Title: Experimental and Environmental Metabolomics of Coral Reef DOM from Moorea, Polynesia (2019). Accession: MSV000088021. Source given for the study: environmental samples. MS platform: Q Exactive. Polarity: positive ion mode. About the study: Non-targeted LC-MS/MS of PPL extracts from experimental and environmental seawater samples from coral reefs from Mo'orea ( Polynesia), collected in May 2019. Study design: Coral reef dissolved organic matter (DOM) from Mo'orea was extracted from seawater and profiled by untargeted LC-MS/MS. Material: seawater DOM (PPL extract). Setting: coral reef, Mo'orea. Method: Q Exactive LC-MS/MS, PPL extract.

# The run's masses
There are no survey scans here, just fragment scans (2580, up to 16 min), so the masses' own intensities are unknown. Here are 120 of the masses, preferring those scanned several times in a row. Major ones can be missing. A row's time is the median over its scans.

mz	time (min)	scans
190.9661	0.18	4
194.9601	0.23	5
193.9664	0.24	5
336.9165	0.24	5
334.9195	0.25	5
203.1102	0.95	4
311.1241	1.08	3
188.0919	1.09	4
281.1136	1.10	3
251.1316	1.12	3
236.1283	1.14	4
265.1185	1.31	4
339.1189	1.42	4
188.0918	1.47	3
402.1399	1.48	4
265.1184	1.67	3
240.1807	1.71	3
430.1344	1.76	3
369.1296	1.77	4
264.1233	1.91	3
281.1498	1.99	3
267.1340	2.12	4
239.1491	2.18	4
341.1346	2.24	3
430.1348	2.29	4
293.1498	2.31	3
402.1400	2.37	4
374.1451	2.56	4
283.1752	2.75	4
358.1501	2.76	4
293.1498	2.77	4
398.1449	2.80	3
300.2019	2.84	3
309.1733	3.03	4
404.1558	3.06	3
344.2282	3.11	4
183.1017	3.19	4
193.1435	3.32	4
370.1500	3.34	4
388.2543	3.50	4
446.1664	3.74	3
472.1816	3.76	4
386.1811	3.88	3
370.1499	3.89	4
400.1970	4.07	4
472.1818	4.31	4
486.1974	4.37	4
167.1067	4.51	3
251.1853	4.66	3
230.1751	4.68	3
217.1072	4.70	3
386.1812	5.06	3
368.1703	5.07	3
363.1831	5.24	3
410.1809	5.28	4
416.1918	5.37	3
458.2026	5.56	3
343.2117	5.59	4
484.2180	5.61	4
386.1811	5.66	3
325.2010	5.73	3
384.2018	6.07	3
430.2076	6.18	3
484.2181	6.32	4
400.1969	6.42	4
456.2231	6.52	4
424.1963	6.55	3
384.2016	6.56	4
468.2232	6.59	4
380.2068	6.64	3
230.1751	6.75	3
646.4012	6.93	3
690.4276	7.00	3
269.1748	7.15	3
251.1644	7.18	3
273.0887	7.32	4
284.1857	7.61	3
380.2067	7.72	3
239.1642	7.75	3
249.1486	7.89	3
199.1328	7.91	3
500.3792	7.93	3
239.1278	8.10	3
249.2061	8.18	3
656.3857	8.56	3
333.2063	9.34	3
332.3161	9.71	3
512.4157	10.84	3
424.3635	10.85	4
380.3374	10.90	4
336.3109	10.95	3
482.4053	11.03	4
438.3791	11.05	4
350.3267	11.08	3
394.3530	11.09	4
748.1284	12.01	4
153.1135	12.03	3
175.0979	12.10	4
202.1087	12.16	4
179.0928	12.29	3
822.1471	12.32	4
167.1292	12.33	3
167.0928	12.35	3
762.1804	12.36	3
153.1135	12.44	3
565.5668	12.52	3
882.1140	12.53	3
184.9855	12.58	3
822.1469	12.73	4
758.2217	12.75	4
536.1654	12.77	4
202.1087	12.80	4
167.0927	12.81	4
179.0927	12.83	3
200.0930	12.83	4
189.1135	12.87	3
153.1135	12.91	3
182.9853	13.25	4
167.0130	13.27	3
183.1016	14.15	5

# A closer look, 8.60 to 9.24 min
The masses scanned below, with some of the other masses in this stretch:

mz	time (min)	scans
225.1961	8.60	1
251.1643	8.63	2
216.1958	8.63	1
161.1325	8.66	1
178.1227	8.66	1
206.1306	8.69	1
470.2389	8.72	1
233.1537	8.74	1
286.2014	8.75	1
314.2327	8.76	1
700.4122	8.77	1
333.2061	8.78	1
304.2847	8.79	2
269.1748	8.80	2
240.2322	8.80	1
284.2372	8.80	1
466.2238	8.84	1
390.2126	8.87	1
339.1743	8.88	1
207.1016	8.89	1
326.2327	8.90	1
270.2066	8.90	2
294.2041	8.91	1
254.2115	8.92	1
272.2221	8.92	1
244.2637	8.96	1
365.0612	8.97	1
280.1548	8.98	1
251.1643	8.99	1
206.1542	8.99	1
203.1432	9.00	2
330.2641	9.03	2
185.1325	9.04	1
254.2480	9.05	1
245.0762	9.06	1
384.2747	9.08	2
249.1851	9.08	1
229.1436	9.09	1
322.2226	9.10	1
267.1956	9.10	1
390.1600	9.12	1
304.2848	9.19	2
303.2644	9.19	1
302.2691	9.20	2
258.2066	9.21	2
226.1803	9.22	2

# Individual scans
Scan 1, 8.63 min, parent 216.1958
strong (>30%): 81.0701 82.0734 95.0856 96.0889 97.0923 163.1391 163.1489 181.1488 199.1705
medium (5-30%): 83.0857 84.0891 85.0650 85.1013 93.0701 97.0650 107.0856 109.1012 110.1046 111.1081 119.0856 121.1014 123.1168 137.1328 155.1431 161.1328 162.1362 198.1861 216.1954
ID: Composition C12H26NO2+; not identified further.

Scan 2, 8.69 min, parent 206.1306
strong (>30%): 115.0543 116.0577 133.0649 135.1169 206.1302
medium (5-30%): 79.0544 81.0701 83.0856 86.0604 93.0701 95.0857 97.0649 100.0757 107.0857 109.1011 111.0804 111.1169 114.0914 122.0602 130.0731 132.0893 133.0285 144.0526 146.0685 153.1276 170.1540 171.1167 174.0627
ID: Mass differences fit HCl to 170.1540. By mass alone: 170.1540 C10H20NO+, 153.1276 C10H17O+, 135.1169 C10H15+, 122.0602 C7H8NO+, 115.0543 C9H7+, 114.0914 C6H12NO+, 111.1169 C8H15+, 111.0804 C7H11O+, 109.1011 C8H13+, 107.0857 C8H11+, 100.0757 C5H10NO+, 97.0649 C6H9O+, 95.0857 C7H11+, 93.0701 C7H9+, 86.0604 C4H8NO+, 83.0856 C6H11+, 81.0701 C6H9+, 79.0544 C6H7+.

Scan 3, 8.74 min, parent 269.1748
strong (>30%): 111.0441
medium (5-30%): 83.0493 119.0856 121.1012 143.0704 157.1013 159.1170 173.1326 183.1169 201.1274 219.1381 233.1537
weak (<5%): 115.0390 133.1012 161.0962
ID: Ion C15H25O4+, likely [M+H]+ of C15H24O4; structure open. Estimated probability 0.75.
Peaks:
- 233.1537 C15H21O2+ (2 H2O lost)
- 219.1381 C14H19O2+
- 201.1274 C14H17O+
- 183.1169 C14H15+
- 173.1326 C13H17+
- 159.1170 C12H15+
- 157.1013 C12H13+
- 143.0704 C7H11O3+ (C8H14O lost)
- 133.1012 C10H13+ (C5H12O4 lost)
- 121.1012 C9H13+ (C6H12O4 lost)
- 119.0856 C9H11+ (C6H14O4 lost)
- 115.0390 C5H7O3+ (C10H18O lost)
- 111.0441 C6H7O2+ (C9H18O2 lost)
- 83.0493 C5H7O+ (C10H18O3 lost)

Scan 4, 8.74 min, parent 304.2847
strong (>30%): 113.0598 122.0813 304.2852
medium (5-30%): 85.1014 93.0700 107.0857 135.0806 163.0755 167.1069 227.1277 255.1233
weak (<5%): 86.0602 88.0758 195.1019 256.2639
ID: Tentative composition C17H38NO3+. Estimated probability 0.55.
Peaks:
- 304.2852 precursor
- 122.0813 C4H12NO3+ (C13H26 lost)
- 113.0598 C6H9O2+
- 107.0857 C8H11+
- 93.0700 C7H9+
- 88.0758 C4H10NO+
- 85.1014 C6H13+
Candidates for C17H37NO3 [M+H]+, with the chance of each:
- N,N-bis(2-hydroxyethyl)tridecan-1-amine oxide, CCCCCCCCCCCCC[N+]([O-])(CCO)CCO, p=44%
- not listed, p=56%

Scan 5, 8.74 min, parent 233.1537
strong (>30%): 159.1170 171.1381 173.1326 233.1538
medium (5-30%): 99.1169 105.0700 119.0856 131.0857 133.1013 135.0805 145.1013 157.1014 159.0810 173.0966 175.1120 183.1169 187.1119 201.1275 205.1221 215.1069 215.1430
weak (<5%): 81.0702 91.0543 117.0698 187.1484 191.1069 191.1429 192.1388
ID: Elutes with scan 3, and the two masses fit one molecule, C15H24O4, as [M+H]+ there and [M+H-2H2O]+ here. The ion is then C15H21O2+.
Peaks:
- 233.1538 precursor
- 215.1430 C15H19O+ (H2O lost)
- 205.1221 C13H17O2+ (C2H4 lost)
- 201.1275 C14H17O+ (CH4O lost)
- 191.1429 C13H19O+ (C2H2O lost)
- 191.1069 C12H15O2+ (C3H6 lost)
- 187.1484 C14H19+ (CH2O2 lost)
- 187.1119 C13H15O+ (C2H6O lost)
- 183.1169 C14H15+
- 175.1120 C12H15O+ (C3H6O lost)
- 173.1326 C13H17+ (C2H4O2 lost)
- 173.0966 C12H13O+ (C3H8O lost)
- 159.1170 C12H15+ (C3H6O2 lost)
- 159.0810 C11H11O+ (C4H10O lost)
- 157.1014 C12H13+ (C3H8O2 lost)
- 145.1013 C11H13+ (C4H8O2 lost)
- 135.0805 C9H11O+ (C6H10O lost)
- 133.1013 C10H13+ (C5H8O2 lost)
- 131.0857 C10H11+ (C5H10O2 lost)
- 119.0856 C9H11+ (C6H10O2 lost)
- 117.0698 C9H9+ (C6H12O2 lost)
- 105.0700 C8H9+ (C7H12O2 lost)
- 99.1169 C7H15+ (C8H6O2 lost)
- 81.0702 C6H9+ (C9H12O2 lost)

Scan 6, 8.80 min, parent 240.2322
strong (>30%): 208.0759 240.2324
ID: Tentative composition C15H30NO+. A better scan would help confirm this. Much of the strong signal is not assigned to this ion.

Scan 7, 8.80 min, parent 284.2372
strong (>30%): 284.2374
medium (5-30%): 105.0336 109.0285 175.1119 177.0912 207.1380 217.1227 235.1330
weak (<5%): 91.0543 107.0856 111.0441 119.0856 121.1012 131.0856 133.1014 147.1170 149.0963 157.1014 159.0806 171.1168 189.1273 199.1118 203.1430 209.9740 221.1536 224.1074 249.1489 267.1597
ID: Composition C20H30N+; not identified further. A better scan would help confirm this.

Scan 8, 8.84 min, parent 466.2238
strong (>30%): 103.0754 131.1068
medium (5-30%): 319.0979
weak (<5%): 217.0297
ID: By mass alone: 131.1068 C7H15O2+, 103.0754 C5H11O2+. Candidate ion formulas, none certain: C22H37NNaO6S+, score 0.32.

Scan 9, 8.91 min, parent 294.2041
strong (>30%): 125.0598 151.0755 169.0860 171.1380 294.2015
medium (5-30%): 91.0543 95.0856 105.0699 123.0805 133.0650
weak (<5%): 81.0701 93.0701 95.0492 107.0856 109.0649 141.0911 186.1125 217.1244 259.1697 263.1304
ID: By mass alone: 171.1380 C10H19O2+, 95.0856 C7H11+, 91.0543 C7H7+.

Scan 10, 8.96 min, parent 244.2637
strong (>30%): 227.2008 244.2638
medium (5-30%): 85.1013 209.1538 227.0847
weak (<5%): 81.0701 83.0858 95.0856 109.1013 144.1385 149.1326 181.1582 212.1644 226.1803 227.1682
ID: Tentative composition C15H34NO+. This spectrum alone may not be enough to confirm it.

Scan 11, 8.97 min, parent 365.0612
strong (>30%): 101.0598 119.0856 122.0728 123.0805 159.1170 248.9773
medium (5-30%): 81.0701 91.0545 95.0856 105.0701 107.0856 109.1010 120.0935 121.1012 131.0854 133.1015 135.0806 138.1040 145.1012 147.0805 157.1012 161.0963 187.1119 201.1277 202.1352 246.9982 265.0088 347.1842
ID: By mass alone: 159.1170 C12H15+, 157.1012 C12H13+, 145.1012 C11H13+, 135.0806 C9H11O+, 133.1015 C10H13+, 131.0854 C10H11+, 123.0805 C8H11O+, 121.1012 C9H13+, 119.0856 C9H11+, 109.1010 C8H13+, 107.0856 C8H11+, 105.0701 C8H9+, 101.0598 C5H9O2+, 95.0856 C7H11+, 91.0545 C7H7+, 81.0701 C6H9+.

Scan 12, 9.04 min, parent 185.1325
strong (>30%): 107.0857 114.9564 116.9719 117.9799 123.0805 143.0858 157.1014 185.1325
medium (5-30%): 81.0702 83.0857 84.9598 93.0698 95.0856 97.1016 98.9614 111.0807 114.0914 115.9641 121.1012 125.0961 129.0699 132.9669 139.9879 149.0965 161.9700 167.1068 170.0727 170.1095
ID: Tentative composition C14H17+. Much of the strong signal is not assigned to this ion.

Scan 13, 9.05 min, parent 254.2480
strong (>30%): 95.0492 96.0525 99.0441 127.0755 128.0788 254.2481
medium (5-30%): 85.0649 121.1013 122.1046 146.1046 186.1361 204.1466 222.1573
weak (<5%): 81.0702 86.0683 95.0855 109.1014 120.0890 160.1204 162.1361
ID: Composition C16H32NO+; not identified further. This ion alone may not settle the call. Much of the strong signal is not assigned to this ion.

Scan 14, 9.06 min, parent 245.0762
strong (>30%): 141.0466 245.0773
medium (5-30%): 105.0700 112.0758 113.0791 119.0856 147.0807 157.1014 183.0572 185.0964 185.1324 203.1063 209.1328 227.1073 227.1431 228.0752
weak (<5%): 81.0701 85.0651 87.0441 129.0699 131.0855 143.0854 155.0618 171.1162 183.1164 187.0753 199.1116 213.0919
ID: By mass alone: 157.1014 C12H13+, 131.0855 C10H11+, 129.0699 C10H9+, 119.0856 C9H11+, 112.0758 C6H10NO+, 105.0700 C8H9+, 87.0441 C4H7O2+, 85.0651 C5H9O+.

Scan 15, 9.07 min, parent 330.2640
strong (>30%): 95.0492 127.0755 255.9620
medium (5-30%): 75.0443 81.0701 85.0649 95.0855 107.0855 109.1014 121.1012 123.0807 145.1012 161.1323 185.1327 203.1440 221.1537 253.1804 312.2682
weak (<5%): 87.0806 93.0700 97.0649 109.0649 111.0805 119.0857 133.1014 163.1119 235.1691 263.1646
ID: Ion C18H36NO4+, likely [M+NH4]+ of C18H32O4; structure open. Estimated probability 0.86.
Peaks:
- 253.1804 C15H25O3+
- 235.1691 C15H23O2+
- 163.1119 C11H15O+
- 161.1323 C12H17+
- 145.1012 C11H13+
- 133.1014 C10H13+
- 127.0755 C7H11O2+
- 123.0807 C8H11O+
- 121.1012 C9H13+
- 119.0857 C9H11+
- 111.0805 C7H11O+
- 109.1014 C8H13+
- 109.0649 C7H9O+
- 107.0855 C8H11+
- 97.0649 C6H9O+
- 95.0855 C7H11+
- 95.0492 C6H7O+
- 93.0700 C7H9+
- 87.0806 C5H11O+
- 85.0649 C5H9O+
- 81.0701 C6H9+
- 75.0443 C3H7O2+

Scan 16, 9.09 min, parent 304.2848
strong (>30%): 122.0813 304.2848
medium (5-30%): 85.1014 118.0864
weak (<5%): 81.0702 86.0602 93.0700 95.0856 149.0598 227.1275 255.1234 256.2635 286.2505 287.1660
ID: Ion C17H38NO3+, likely [M+H]+ of C17H37NO3; structure open. Estimated probability 0.78.
Peaks:
- 304.2848 precursor
- 256.2635 C16H34NO+ (CH4O2 lost)
- 122.0813 C4H12NO3+ (C13H26 lost)
- 118.0864 C5H12NO2+ (C12H26O lost)
- 86.0602 C4H8NO+
- 85.1014 C6H13+
Candidates for C17H37NO3 [M+H]+, with the chance of each:
- N,N-bis(2-hydroxyethyl)tridecan-1-amine oxide, CCCCCCCCCCCCC[N+]([O-])(CCO)CCO, p=46%
- not listed, p=54%

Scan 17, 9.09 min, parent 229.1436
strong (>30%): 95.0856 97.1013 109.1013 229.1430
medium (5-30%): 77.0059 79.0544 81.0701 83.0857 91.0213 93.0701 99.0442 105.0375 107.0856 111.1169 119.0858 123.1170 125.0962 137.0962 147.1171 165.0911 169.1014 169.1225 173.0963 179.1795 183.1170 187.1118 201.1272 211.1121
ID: Ion C12H21O4+, likely [M+H]+ of C12H20O4; structure open. Estimated probability 0.83.
Peaks:
- 229.1430 precursor
- 169.1225 C10H17O2+ (C2H4O2 lost)
- 165.0911 C10H13O2+
- 147.1171 C11H15+
- 137.0962 C9H13O+ (C3H8O3 lost)
- 125.0962 C8H13O+ (C4H8O3 lost)
- 123.1170 C9H15+ (C3H6O4 lost)
- 119.0858 C9H11+
- 111.1169 C8H15+ (C4H6O4 lost)
- 109.1013 C8H13+ (C4H8O4 lost)
- 107.0856 C8H11+ (C4H10O4 lost)
- 99.0442 C5H7O2+ (C7H14O2 lost)
- 97.1013 C7H13+ (C5H8O4 lost)
- 95.0856 C7H11+ (C5H10O4 lost)
- 93.0701 C7H9+ (C5H12O4 lost)
- 83.0857 C6H11+ (C6H10O4 lost)
- 81.0701 C6H9+ (C6H12O4 lost)
- 79.0544 C6H7+ (C6H14O4 lost)

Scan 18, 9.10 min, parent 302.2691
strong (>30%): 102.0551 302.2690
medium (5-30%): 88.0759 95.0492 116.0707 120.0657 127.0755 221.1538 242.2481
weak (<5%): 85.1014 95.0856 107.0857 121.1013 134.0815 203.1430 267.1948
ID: Likely CCCCCCCCCCCCCNC(C(=O)O)C(C)O or a close isomer (C17H35NO3, [M+H]+). Estimated probability 0.76.
Peaks:
- 302.2690 precursor
- 242.2481 C15H32NO+ (C2H4O2 lost)
- 127.0755 C7H11O2+
- 120.0657 C4H10NO3+ (C13H26 lost)
- 116.0707 C5H10NO2+ (C12H26O lost)
- 102.0551 C4H8NO2+
- 95.0856 C7H11+
- 95.0492 C6H7O+
- 88.0759 C4H10NO+
- 85.1014 C6H13+
Candidates for C17H35NO3 [M+H]+, with the chance of each:
- CCCCCCCCCCCCCNC(C(=O)O)C(C)O, p=22%
- not listed, p=78%

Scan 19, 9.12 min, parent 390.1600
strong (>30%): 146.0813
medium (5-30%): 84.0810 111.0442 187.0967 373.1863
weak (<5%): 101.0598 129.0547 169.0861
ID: By mass alone: 146.0813 C6H12NO3+, 111.0442 C6H7O2+, 84.0810 C5H10N+. Candidate ion formulas, none certain: C13H28NO12+, score 0.35.

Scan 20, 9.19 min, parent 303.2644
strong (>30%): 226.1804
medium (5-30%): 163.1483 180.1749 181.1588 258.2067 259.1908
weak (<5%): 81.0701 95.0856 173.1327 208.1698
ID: Tentative composition C16H35N2O3+. Estimated probability 0.60.
Peaks:
- 258.2067 C14H28NO3+ (C2H7N lost)
- 226.1804 C13H24NO2+
- 208.1698 C13H22NO+
- 163.1483 C12H19+

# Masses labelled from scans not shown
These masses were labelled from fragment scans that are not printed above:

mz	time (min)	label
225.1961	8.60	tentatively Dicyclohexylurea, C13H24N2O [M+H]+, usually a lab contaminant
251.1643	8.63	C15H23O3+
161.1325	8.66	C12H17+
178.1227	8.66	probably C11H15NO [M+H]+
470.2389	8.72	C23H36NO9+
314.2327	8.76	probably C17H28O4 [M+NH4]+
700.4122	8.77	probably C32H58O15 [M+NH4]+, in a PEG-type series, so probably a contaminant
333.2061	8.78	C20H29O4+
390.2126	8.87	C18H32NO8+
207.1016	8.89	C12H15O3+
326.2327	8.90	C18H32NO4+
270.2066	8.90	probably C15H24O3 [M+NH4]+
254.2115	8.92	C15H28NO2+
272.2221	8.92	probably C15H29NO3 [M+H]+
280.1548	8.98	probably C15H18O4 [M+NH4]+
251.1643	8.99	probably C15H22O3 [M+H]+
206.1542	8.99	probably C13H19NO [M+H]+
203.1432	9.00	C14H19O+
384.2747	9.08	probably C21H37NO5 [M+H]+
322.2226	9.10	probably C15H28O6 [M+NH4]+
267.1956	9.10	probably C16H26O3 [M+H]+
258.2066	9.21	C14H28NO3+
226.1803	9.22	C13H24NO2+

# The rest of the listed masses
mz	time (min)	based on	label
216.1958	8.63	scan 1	probably C12H26NO2+
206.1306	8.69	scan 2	not assigned
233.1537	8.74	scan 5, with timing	probably [M+H-2H2O]+ of the molecule that gives 269.1748 (C15H24O4)
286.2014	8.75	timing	probably [M+NH4]+ of the molecule that gives 269.1748 (C15H24O4)
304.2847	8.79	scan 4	tentatively C17H38NO3+
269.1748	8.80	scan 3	probably C15H24O4 [M+H]+
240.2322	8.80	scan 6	tentatively C15H30NO+ (the spectrum may be mixed)
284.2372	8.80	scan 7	probably C20H30N+
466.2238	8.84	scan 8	not assigned
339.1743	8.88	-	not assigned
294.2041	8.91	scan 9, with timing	probably [M+Na]+ of the molecule that gives 272.2221 (C15H29NO3)
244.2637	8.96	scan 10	tentatively C15H34NO+
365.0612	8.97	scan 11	not assigned
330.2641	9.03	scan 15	probably C18H32O4 [M+NH4]+
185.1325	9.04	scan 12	tentatively C14H17+ (the spectrum may be mixed)
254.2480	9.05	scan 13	probably C16H32NO+ (the spectrum may be mixed)
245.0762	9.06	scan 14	not assigned
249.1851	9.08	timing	probably [M+H-H2O]+ of the molecule that gives 267.1956 (C16H26O3)
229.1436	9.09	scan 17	probably C12H20O4 [M+H]+
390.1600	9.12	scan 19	not assigned
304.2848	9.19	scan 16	probably C17H37NO3 [M+H]+
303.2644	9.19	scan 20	tentatively C16H35N2O3+
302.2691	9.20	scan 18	likely CCCCCCCCCCCCCNC(C(=O)O)C(C)O or an isomer, C17H35NO3 [M+H]+

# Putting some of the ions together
- At 8.80 min, 3 masses probably come from one molecule, C15H24O4: 269.1748 [M+H]+, 286.2014 [M+NH4]+ and 233.1537 [M+H-2H2O]+.
- At 8.92 min, 2 masses probably come from one molecule, C15H29NO3: 272.2221 [M+H]+ and 294.2041 [M+Na]+.
- At 9.10 min, 2 masses probably come from one molecule, C16H26O3: 267.1956 [M+H]+ and 249.1851 [M+H-H2O]+.